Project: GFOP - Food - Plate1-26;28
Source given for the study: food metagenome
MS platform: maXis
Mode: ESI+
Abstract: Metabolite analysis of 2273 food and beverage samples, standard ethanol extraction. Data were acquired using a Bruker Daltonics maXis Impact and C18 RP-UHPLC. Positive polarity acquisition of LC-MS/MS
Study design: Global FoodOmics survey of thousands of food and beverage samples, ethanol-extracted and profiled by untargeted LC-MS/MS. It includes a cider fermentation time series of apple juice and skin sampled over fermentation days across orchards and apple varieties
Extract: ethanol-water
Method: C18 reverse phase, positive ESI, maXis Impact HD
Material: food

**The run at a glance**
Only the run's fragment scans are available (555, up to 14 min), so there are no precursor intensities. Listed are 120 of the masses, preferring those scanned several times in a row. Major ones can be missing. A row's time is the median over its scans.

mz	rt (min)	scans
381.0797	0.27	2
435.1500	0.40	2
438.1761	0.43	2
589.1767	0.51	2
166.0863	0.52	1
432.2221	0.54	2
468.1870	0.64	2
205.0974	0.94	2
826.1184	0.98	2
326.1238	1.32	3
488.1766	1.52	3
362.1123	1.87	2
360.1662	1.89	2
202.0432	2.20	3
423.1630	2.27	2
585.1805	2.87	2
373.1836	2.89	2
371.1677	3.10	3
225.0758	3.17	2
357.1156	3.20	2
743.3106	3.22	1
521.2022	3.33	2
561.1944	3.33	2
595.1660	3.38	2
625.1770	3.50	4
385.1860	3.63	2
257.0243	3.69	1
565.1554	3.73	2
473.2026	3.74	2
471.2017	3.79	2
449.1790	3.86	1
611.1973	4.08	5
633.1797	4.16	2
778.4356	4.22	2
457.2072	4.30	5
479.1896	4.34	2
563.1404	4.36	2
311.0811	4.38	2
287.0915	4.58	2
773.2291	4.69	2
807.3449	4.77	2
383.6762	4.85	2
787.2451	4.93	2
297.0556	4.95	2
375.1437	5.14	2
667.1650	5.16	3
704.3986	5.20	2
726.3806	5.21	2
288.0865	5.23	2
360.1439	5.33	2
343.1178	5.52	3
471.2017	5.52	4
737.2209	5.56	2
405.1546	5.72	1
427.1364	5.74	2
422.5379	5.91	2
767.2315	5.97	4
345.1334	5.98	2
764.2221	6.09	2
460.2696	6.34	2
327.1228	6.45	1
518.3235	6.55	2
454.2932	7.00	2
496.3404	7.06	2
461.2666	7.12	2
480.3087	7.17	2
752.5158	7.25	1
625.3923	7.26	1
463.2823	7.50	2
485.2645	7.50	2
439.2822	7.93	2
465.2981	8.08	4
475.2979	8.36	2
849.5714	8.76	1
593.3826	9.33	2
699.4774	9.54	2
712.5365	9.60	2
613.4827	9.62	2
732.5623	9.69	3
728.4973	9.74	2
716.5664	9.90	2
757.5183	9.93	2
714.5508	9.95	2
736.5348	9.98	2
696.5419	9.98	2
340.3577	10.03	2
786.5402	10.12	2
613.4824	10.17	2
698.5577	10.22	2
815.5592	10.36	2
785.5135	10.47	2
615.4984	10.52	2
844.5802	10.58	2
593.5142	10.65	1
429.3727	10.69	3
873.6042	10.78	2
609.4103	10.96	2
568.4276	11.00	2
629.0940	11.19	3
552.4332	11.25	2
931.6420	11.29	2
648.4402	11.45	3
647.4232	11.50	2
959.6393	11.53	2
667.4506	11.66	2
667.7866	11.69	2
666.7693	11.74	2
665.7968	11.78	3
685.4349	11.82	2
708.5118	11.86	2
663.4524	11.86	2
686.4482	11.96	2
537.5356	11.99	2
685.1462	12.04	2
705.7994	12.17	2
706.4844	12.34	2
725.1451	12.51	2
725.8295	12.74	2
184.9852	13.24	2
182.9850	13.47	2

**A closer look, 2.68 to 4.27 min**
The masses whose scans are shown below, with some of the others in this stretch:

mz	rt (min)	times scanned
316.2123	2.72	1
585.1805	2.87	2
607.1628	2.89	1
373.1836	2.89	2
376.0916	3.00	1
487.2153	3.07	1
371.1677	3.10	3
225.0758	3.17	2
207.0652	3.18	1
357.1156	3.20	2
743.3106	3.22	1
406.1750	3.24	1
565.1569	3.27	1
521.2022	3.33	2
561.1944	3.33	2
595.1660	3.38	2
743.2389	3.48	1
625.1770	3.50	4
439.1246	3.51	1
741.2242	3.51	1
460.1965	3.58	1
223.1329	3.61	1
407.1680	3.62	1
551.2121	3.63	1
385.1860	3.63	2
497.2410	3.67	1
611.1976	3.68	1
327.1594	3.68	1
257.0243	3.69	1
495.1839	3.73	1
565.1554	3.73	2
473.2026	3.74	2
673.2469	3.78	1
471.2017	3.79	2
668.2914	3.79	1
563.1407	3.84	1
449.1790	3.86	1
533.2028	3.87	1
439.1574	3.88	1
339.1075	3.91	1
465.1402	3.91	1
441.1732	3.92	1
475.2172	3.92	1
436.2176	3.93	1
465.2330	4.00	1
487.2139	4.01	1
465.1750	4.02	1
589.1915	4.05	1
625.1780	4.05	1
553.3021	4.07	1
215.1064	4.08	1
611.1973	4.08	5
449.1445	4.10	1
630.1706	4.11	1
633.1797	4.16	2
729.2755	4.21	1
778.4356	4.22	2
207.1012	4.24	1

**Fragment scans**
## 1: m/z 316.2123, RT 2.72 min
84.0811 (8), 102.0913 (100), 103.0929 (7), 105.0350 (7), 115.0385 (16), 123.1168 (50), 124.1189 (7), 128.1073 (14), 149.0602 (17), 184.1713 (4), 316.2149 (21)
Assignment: Ion C16H30NO5+, likely [M+H]+ of C16H29NO5; structure open. Likely class: Fatty Acyls.
Structure candidates for C16H29NO5 [M+H]+, most likely first:
- COC(=O)CCC(=O)OCCN1C(C)(C)CC(O)CC1(C)C: 0.11
- CC1(C)CC(OC(=O)CCCC(=O)O)CC(C)(C)N1CCO (in silico): 0.03
- COC(=O)CCC(=O)OC1CC(C)(C)N(CCO)C(C)(C)C1 (in silico): 0.03
- none of these: 0.83
Annotated peaks:
- 84.0811 C5H10N+
- 102.0913 C5H12NO+
- 115.0385 C5H7O3+
- 123.1168 C9H15+
- 128.1073 C7H14NO+
- 149.0602 C9H9O2+
- 316.2149 C16H30NO5+ precursor

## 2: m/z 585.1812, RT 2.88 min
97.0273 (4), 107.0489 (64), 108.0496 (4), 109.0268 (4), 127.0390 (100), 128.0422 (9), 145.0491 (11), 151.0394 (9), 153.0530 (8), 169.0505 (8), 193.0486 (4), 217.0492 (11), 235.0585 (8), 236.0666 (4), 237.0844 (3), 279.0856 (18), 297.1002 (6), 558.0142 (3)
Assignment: The ion is C26H33O15+.
Annotated peaks:
- 107.0489 C7H7O+
- 127.0390 C6H7O3+
- 145.0491 C6H9O4+
- 151.0394 C8H7O3+
- 217.0492 C12H9O4+
- 279.0856 C14H15O6+

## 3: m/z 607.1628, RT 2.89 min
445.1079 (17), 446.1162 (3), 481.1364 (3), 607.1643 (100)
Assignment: The ion is C26H32NaO15+. Another ion of the same compound would help confirm this.

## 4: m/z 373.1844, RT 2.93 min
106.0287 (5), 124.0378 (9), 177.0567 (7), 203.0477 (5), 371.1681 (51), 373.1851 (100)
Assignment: The ion is C16H30NaO8+. This scan alone may not settle the call.

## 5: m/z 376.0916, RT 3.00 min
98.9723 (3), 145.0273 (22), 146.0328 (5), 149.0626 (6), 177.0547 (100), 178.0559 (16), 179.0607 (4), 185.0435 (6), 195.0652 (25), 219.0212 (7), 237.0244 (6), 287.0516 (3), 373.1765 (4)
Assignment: No confident formula. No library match.

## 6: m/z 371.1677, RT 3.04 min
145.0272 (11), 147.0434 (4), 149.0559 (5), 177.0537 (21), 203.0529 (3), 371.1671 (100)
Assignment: Ion formula probably C16H28NaO8+.
Annotated peaks:
- 147.0434 C9H7O2+
- 177.0537 C10H9O3+
- 203.0529 C6H12NaO6+
- 371.1671 C16H28NaO8+ precursor

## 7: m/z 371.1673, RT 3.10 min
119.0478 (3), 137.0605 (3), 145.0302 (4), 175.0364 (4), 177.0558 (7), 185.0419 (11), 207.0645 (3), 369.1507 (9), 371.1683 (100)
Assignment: Ion formula probably C16H28NaO8+.

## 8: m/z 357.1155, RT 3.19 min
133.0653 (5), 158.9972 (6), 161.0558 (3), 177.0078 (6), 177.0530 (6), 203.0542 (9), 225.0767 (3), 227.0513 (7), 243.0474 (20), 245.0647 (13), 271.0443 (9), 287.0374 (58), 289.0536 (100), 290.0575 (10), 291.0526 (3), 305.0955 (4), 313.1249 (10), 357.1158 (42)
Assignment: Ion C14H22NaO9+, likely [M+Na]+ of C14H22O9; structure open.
Structure candidates for C14H22O9 [M+Na]+, most likely first:
- C=CC(C)(C)OC1OC(COC(=O)CC(=O)O)C(O)C(O)C1O (in silico): 0.09
- CC(C)=CCOC1OC(COC(=O)CC(=O)O)C(O)C(O)C1O (in silico): 0.03
- none of these: 0.88
Annotated peaks:
- 133.0653 C9H9O+
- 177.0530 C8H10NaO3+
- 203.0542 C8H11O6+
- 243.0474 C8H12NaO7+
- 245.0647 C10H13O7+
- 287.0374 C9H12NaO9+ (C5H10 lost)
- 289.0536 C9H14NaO9+ (C5H8 lost)
- 313.1249 C13H22NaO7+ (CO2 lost)
- 357.1158 C14H22NaO9+ precursor

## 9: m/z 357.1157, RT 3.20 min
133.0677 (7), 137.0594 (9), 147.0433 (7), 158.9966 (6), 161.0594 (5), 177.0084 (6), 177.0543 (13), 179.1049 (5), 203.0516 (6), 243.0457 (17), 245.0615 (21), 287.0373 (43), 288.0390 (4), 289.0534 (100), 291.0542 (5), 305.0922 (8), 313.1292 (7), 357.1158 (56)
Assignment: Ion C14H22NaO9+, likely [M+Na]+ of C14H22O9; structure open.
Structure candidates for C14H22O9 [M+Na]+, most likely first:
- C=CC(C)(C)OC1OC(COC(=O)CC(=O)O)C(O)C(O)C1O (in silico): 0.09
- CC(C)=CCOC1OC(COC(=O)CC(=O)O)C(O)C(O)C1O (in silico): 0.03
- none of these: 0.88
Annotated peaks:
- 137.0594 C8H9O2+
- 147.0433 C9H7O2+
- 161.0594 C10H9O2+
- 177.0543 C10H9O3+
- 179.1049 C9H16NaO2+
- 203.0516 C6H12NaO6+
- 287.0373 C9H12NaO9+ (C5H10 lost)
- 289.0534 C9H14NaO9+ (C5H8 lost)
- 357.1158 C14H22NaO9+ precursor

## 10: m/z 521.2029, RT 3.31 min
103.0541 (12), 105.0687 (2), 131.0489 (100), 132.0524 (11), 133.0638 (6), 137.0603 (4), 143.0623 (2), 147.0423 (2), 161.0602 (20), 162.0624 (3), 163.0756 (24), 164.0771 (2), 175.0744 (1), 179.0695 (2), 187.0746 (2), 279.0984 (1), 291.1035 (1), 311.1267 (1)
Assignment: The ion is C26H33O11+.
Annotated peaks:
- 103.0541 C8H7+
- 131.0489 C9H7O+
- 133.0638 C9H9O+
- 137.0603 C8H9O2+
- 161.0602 C10H9O2+
- 163.0756 C10H11O2+

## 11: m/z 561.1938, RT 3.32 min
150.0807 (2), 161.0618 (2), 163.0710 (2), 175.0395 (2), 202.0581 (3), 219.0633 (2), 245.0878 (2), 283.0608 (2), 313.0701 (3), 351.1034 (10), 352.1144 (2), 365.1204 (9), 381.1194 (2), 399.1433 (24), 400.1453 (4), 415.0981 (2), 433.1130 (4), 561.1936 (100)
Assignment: Ion C26H34NaO12+, likely [M+Na]+ of C26H34O12; structure open. Likely class: Lignan glycosides.
Structure candidates for C26H34O12 [M+Na]+, most likely first:
- Citrusin A, COc1cc(C=CCO)ccc1OC(CO)C(O)c1ccc(OC2OC(CO)C(O)C(O)C2O)c(OC)c1: 0.45
- COc1cc(C(O)C(COC2OC(CO)C(O)C(O)C2O)Oc2ccc(C=CCO)cc2OC)ccc1O: 0.04
- COc1ccc(C=CCO)cc1OC(CO)C(O)c1ccc(OC2OC(CO)C(O)C(O)C2O)c(OC)c1: 0.03
- none of these: 0.48
Annotated peaks:
- 175.0395 C10H7O3+
- 219.0633 C10H12NaO4+
- 283.0608 C16H11O5+
- 313.0701 C17H13O6+
- 351.1034 C15H20NaO8+
- 365.1204 C16H22NaO8+
- 399.1433 C22H23O7+
- 415.0981 C19H20NaO9+
- 433.1130 C21H21O10+
- 561.1936 C26H34NaO12+ precursor

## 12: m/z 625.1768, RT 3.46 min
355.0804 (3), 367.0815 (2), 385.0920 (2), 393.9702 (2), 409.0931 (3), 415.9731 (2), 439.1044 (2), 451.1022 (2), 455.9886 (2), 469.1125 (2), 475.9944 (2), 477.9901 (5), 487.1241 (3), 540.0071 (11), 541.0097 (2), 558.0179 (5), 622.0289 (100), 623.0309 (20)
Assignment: The ion is C28H33O16+. Much of the strong signal is not assigned to this ion.

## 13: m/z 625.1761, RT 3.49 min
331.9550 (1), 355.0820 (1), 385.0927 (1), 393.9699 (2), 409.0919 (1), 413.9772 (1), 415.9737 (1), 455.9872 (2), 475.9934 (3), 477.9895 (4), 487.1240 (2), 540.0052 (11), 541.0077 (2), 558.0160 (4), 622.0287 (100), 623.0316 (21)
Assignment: The ion is C28H33O16+. Much of the strong signal is not assigned to this ion.

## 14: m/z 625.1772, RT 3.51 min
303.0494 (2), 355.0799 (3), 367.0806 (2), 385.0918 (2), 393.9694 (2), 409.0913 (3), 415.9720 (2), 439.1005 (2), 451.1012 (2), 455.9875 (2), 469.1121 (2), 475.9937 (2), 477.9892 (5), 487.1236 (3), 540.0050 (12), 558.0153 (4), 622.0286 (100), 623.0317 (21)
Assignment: The ion is C28H33O16+. Much of the strong signal is not assigned to this ion.

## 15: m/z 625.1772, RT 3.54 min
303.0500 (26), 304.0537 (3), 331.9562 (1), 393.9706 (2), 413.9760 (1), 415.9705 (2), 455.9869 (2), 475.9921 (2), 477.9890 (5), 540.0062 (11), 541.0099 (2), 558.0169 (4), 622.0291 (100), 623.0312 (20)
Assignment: The ion is C28H33O16+. Much of the strong signal is not assigned to this ion.

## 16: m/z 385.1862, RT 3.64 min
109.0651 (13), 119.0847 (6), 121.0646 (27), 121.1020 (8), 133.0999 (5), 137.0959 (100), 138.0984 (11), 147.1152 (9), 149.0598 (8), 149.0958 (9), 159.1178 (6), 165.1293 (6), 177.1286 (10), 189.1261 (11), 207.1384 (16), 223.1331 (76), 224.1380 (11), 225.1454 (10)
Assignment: Ion C19H29O8+, likely [M+H]+ of C19H28O8; structure open.
Annotated peaks:
- 109.0651 C7H9O+
- 119.0847 C9H11+
- 121.0646 C8H9O+
- 121.1020 C9H13+
- 137.0959 C9H13O+
- 149.0598 C9H9O2+
- 149.0958 C10H13O+
- 207.1384 C13H19O2+
- 223.1331 C13H19O3+

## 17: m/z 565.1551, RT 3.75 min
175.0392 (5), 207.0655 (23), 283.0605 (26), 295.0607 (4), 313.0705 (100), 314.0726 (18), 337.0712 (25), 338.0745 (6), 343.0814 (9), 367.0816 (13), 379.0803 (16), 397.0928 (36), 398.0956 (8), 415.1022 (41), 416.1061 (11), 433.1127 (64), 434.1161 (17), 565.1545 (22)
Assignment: Ion C26H29O14+, likely [M+H]+ of C26H28O14; structure open. Likely class: Flavonoids.
Structure candidates for C26H28O14 [M+H]+, most likely first:
- Isovitexin 2''-O-arabinoside, O=c1cc(-c2ccc(O)cc2)oc2cc(O)c(C3OC(CO)C(O)C(O)C3OC3OCC(O)C(O)C3O)c(O)c12: 0.10
- O=c1cc(-c2ccc(O)cc2)oc2c(C3OC(CO)C(O)C(O)C3OC3OCC(O)C(O)C3O)c(O)cc(O)c12: 0.06
- O=c1cc(-c2ccc(O)cc2)oc2c(C3OC(CO)C(O)C(O)C3OC3OC(CO)C(O)C3O)c(O)cc(O)c12: 0.04
- none of these: 0.80
Annotated peaks:
- 175.0392 C10H7O3+
- 207.0655 C11H11O4+
- 283.0605 C16H11O5+
- 295.0607 C17H11O5+
- 313.0705 C17H13O6+
- 337.0712 C19H13O6+
- 343.0814 C18H15O7+
- 367.0816 C20H15O7+
- 397.0928 C21H17O8+
- 415.1022 C21H19O9+
- 433.1127 C21H21O10+
- 565.1545 C26H29O14+ precursor

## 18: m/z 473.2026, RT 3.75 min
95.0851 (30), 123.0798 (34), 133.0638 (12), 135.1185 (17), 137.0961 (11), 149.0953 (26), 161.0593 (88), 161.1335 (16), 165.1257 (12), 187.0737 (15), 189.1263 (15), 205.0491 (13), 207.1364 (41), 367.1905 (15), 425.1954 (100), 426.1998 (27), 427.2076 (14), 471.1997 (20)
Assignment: Ion formula probably C22H33O11+. This scan alone may not settle the call.

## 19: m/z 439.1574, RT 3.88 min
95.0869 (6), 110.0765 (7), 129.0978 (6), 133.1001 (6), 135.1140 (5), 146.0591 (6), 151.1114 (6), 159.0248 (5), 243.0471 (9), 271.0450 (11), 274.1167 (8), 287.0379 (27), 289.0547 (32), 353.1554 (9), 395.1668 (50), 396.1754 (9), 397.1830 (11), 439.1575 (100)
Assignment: Ion C19H28NaO10+, likely [M+Na]+ of C19H28O10; structure open. This scan alone may not settle the call.
Annotated peaks:
- 133.1001 C10H13+
- 151.1114 C10H15O+
- 243.0471 C8H12NaO7+
- 271.0450 C11H11O8+
- 274.1167 C14H19NaO4+•
- 287.0379 C9H12NaO9+
- 289.0547 C11H13O9+
- 353.1554 C16H26NaO7+ (C3H2O3 lost)
- 395.1668 C18H28NaO8+ (CO2 lost)
- 439.1575 C19H28NaO10+ precursor

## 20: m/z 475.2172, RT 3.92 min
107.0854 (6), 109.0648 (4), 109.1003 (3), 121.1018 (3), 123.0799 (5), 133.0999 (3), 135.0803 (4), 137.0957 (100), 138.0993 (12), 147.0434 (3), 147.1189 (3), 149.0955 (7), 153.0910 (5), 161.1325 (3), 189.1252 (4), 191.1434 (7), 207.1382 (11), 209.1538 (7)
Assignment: Ion formula probably C22H35O11+.
Annotated peaks:
- 107.0854 C8H11+
- 123.0799 C8H11O+
- 137.0957 C9H13O+
- 149.0955 C10H13O+
- 153.0910 C9H13O2+
- 191.1434 C13H19O+
- 207.1382 C13H19O2+
- 209.1538 C13H21O2+

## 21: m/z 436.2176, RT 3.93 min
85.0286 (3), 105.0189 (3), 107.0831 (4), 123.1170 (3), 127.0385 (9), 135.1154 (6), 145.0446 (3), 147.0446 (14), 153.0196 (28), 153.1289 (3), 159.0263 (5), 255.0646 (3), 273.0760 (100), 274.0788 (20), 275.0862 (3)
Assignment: The ion is C19H34NO10+. Another ion of the same compound would help confirm this. Much of the strong signal is not assigned to this ion.

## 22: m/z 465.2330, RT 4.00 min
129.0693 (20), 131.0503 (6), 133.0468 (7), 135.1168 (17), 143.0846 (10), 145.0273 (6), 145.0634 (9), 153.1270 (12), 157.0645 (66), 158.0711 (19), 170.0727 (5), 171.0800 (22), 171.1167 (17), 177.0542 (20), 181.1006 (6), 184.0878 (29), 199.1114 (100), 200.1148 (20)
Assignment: The ion is C21H37O11+. This scan alone may not settle the call.
Annotated peaks:
- 129.0693 C10H9+
- 135.1168 C10H15+
- 143.0846 C11H11+
- 145.0273 C9H5O2+
- 153.1270 C10H17O+
- 157.0645 C11H9O+
- 171.0800 C12H11O+
- 171.1167 C13H15+
- 177.0542 C10H9O3+
- 181.1006 C14H13+
- 184.0878 C13H12O+•
- 199.1114 C14H15O+

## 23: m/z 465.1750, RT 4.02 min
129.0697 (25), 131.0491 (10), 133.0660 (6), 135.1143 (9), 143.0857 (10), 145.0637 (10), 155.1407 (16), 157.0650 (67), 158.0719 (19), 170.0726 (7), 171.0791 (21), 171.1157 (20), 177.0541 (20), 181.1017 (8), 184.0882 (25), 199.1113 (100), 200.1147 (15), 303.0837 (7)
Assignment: Ion formula probably C23H29O10+. Likely class: Fatty Acyls.
Annotated peaks:
- 129.0697 C10H9+
- 131.0491 C9H7O+
- 143.0857 C11H11+
- 145.0637 C10H9O+
- 157.0650 C11H9O+
- 158.0719 C11H10O+•
- 171.1157 C13H15+
- 177.0541 C10H9O3+
- 181.1017 C14H13+
- 184.0882 C13H12O+•
- 199.1113 C14H15O+

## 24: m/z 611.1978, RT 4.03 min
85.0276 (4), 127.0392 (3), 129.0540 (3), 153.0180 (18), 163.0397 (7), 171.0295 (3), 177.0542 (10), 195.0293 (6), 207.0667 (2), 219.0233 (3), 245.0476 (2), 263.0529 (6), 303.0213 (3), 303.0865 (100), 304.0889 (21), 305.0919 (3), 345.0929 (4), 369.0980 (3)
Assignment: Tentatively Hesperidin, COc1ccc(C2CC(=O)c3c(O)cc(OC4OC(COC5OC(C)C(O)C(O)C5O)C(O)C(O)C4O)cc3O2)cc1O or a related isomer (C28H34O15, [M+H]+). Likely class: Flavonoids.
Annotated peaks:
- 85.0276 C4H5O2+
- 153.0180 C7H5O4+
- 163.0397 C9H7O3+
- 177.0542 C10H9O3+
- 195.0293 C9H7O5+
- 303.0865 C16H15O6+

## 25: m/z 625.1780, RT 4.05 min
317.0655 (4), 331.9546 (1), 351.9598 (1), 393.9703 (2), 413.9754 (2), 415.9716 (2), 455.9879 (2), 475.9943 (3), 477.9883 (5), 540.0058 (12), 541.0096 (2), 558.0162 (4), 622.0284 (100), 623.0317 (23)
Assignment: The ion is C28H33O16+. Much of the strong signal is not assigned to this ion.

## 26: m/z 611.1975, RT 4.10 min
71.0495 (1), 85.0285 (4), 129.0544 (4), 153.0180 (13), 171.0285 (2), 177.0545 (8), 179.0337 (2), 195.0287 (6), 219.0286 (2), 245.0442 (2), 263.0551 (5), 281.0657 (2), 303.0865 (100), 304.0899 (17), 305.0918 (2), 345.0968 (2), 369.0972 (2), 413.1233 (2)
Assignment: Tentatively Hesperidin, COc1ccc(C2CC(=O)c3c(O)cc(OC4OC(COC5OC(C)C(O)C(O)C5O)C(O)C(O)C4O)cc3O2)cc1O or a related isomer (C28H34O15, [M+H]+). Likely class: Flavonoids.
Annotated peaks:
- 85.0285 C4H5O2+
- 129.0544 C6H9O3+
- 153.0180 C7H5O4+
- 177.0545 C10H9O3+
- 195.0287 C9H7O5+
- 263.0551 C13H11O6+
- 303.0865 C16H15O6+

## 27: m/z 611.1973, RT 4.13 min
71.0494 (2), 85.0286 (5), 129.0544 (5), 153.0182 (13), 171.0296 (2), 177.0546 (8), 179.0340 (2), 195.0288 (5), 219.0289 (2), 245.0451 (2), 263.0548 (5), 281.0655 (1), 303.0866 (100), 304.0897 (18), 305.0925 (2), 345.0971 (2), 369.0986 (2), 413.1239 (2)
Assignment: Tentatively Hesperidin, COc1ccc(C2CC(=O)c3c(O)cc(OC4OC(COC5OC(C)C(O)C(O)C5O)C(O)C(O)C4O)cc3O2)cc1O or a related isomer (C28H34O15, [M+H]+). Likely class: Flavonoids.
Annotated peaks:
- 85.0286 C4H5O2+
- 129.0544 C6H9O3+
- 153.0182 C7H5O4+
- 177.0546 C10H9O3+
- 195.0288 C9H7O5+
- 263.0548 C13H11O6+
- 303.0866 C16H15O6+

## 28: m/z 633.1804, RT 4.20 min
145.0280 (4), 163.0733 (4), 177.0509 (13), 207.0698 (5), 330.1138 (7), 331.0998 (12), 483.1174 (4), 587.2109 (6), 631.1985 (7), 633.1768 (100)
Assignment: Elutes with scan 24, and together they fit one molecule, C28H34O15, as [M+H]+ there and [M+Na]+ here. The ion is then C28H34NaO15+.

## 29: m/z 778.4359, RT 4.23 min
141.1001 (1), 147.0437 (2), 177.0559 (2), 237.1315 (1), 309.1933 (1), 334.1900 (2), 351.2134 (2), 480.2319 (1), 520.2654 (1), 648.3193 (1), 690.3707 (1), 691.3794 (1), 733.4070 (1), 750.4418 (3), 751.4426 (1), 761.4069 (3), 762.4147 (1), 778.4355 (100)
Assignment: Ion C38H56N11O7+, likely [M+H]+ of C38H55N11O7; structure open. Likely class: Carboxylic acids and derivatives.
Annotated peaks:
- 147.0437 C9H7O2+
- 520.2654 C27H34N7O4+
- 690.3707 C35H48N9O6+ (C3H8N2O lost)
- 750.4418 C37H56N11O6+ (CO lost)
- 761.4069 C38H53N10O7+ (NH3 lost)
- 762.4147 C38H54N10O7+•
- 778.4355 C38H56N11O7+ precursor

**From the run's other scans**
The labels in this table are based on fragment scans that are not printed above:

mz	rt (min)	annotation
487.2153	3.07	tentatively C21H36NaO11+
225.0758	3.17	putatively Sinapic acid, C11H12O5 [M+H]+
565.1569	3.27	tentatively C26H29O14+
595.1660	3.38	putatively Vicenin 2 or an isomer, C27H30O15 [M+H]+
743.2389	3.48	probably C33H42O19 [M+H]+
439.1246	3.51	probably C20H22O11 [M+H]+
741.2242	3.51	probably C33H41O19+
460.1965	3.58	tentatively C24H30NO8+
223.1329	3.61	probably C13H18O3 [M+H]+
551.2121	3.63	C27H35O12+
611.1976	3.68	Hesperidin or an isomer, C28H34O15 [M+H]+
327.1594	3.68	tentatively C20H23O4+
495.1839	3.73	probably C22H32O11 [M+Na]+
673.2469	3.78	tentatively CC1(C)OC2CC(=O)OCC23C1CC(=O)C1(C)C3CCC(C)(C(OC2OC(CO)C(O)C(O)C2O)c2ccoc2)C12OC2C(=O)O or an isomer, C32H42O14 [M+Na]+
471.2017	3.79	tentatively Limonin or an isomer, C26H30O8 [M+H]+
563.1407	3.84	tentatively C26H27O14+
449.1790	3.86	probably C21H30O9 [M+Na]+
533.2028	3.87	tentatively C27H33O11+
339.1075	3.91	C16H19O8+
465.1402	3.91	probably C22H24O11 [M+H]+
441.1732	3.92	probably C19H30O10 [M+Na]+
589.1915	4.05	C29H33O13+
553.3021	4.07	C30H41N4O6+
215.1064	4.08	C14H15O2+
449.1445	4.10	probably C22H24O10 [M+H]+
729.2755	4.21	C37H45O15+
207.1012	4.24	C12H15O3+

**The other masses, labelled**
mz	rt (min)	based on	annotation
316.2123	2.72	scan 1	probably C16H29NO5 [M+H]+
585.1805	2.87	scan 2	C26H33O15+
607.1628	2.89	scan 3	probably C26H32NaO15+
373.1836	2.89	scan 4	probably C16H30NaO8+
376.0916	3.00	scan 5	unknown
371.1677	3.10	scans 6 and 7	tentatively C16H28NaO8+
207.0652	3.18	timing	probably [M+H-H2O]+ of the molecule that gives 225.0758 (putatively Sinapic acid)
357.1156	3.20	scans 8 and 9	probably C14H22O9 [M+Na]+
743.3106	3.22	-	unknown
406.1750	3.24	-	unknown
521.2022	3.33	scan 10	C26H33O11+
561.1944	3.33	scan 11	probably C26H34O12 [M+Na]+
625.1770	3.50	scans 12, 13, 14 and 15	probably C28H33O16+ (the spectrum may be mixed)
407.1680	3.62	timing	probably [M+Na]+ of the molecule that gives 385.1860 (C19H28O8)
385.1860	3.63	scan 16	probably C19H28O8 [M+H]+
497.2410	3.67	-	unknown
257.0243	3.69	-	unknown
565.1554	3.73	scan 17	probably C26H28O14 [M+H]+
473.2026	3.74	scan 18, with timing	probably [M+H]+ of the molecule that gives 495.1839 (C22H32O11)
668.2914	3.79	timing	probably [M+NH4]+ of the molecule that gives 673.2469 (C32H42O14)
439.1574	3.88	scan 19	probably C19H28O10 [M+Na]+
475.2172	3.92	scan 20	tentatively C22H35O11+
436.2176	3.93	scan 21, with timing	probably [M+NH4]+ of the molecule that gives 441.1732 (C19H30O10)
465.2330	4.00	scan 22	probably C21H37O11+
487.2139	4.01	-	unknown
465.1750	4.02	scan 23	tentatively C23H29O10+
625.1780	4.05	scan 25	probably C28H33O16+ (the spectrum may be mixed)
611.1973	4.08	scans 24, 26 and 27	tentatively Hesperidin or an isomer, C28H34O15 [M+H]+
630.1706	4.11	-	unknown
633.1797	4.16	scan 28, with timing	probably [M+Na]+ of the molecule that gives 611.1973 (tentatively Hesperidin or an isomer)
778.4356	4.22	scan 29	probably C38H55N11O7 [M+H]+

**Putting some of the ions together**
- At 3.17 min, 2 masses probably come from one molecule, putatively Sinapic acid (C11H12O5): 225.0758 [M+H]+ and 207.0652 [M+H-H2O]+.
- At 3.63 min, 2 masses probably come from one molecule, C19H28O8: 385.1860 [M+H]+ and 407.1680 [M+Na]+.
- At 3.73 min, 2 masses probably come from one molecule, C22H32O11: 495.1839 [M+Na]+ and 473.2026 [M+H]+.
- At 3.78 min, 2 masses probably come from one molecule, tentatively CC1(C)OC2CC(=O)OCC23C1CC(=O)C1(C)C3CCC(C)(C(OC2OC(CO)C(O)C(O)C2O)c2ccoc2)C12OC2C(=O)O or an isomer (C32H42O14): 673.2469 [M+Na]+ and 668.2914 [M+NH4]+.
- At 3.92 min, 2 masses probably come from one molecule, C19H30O10: 441.1732 [M+Na]+ and 436.2176 [M+NH4]+.
- At 4.08 min, 2 masses probably come from one molecule, tentatively Hesperidin or an isomer (C28H34O15): 611.1973 [M+H]+ and 633.1797 [M+Na]+.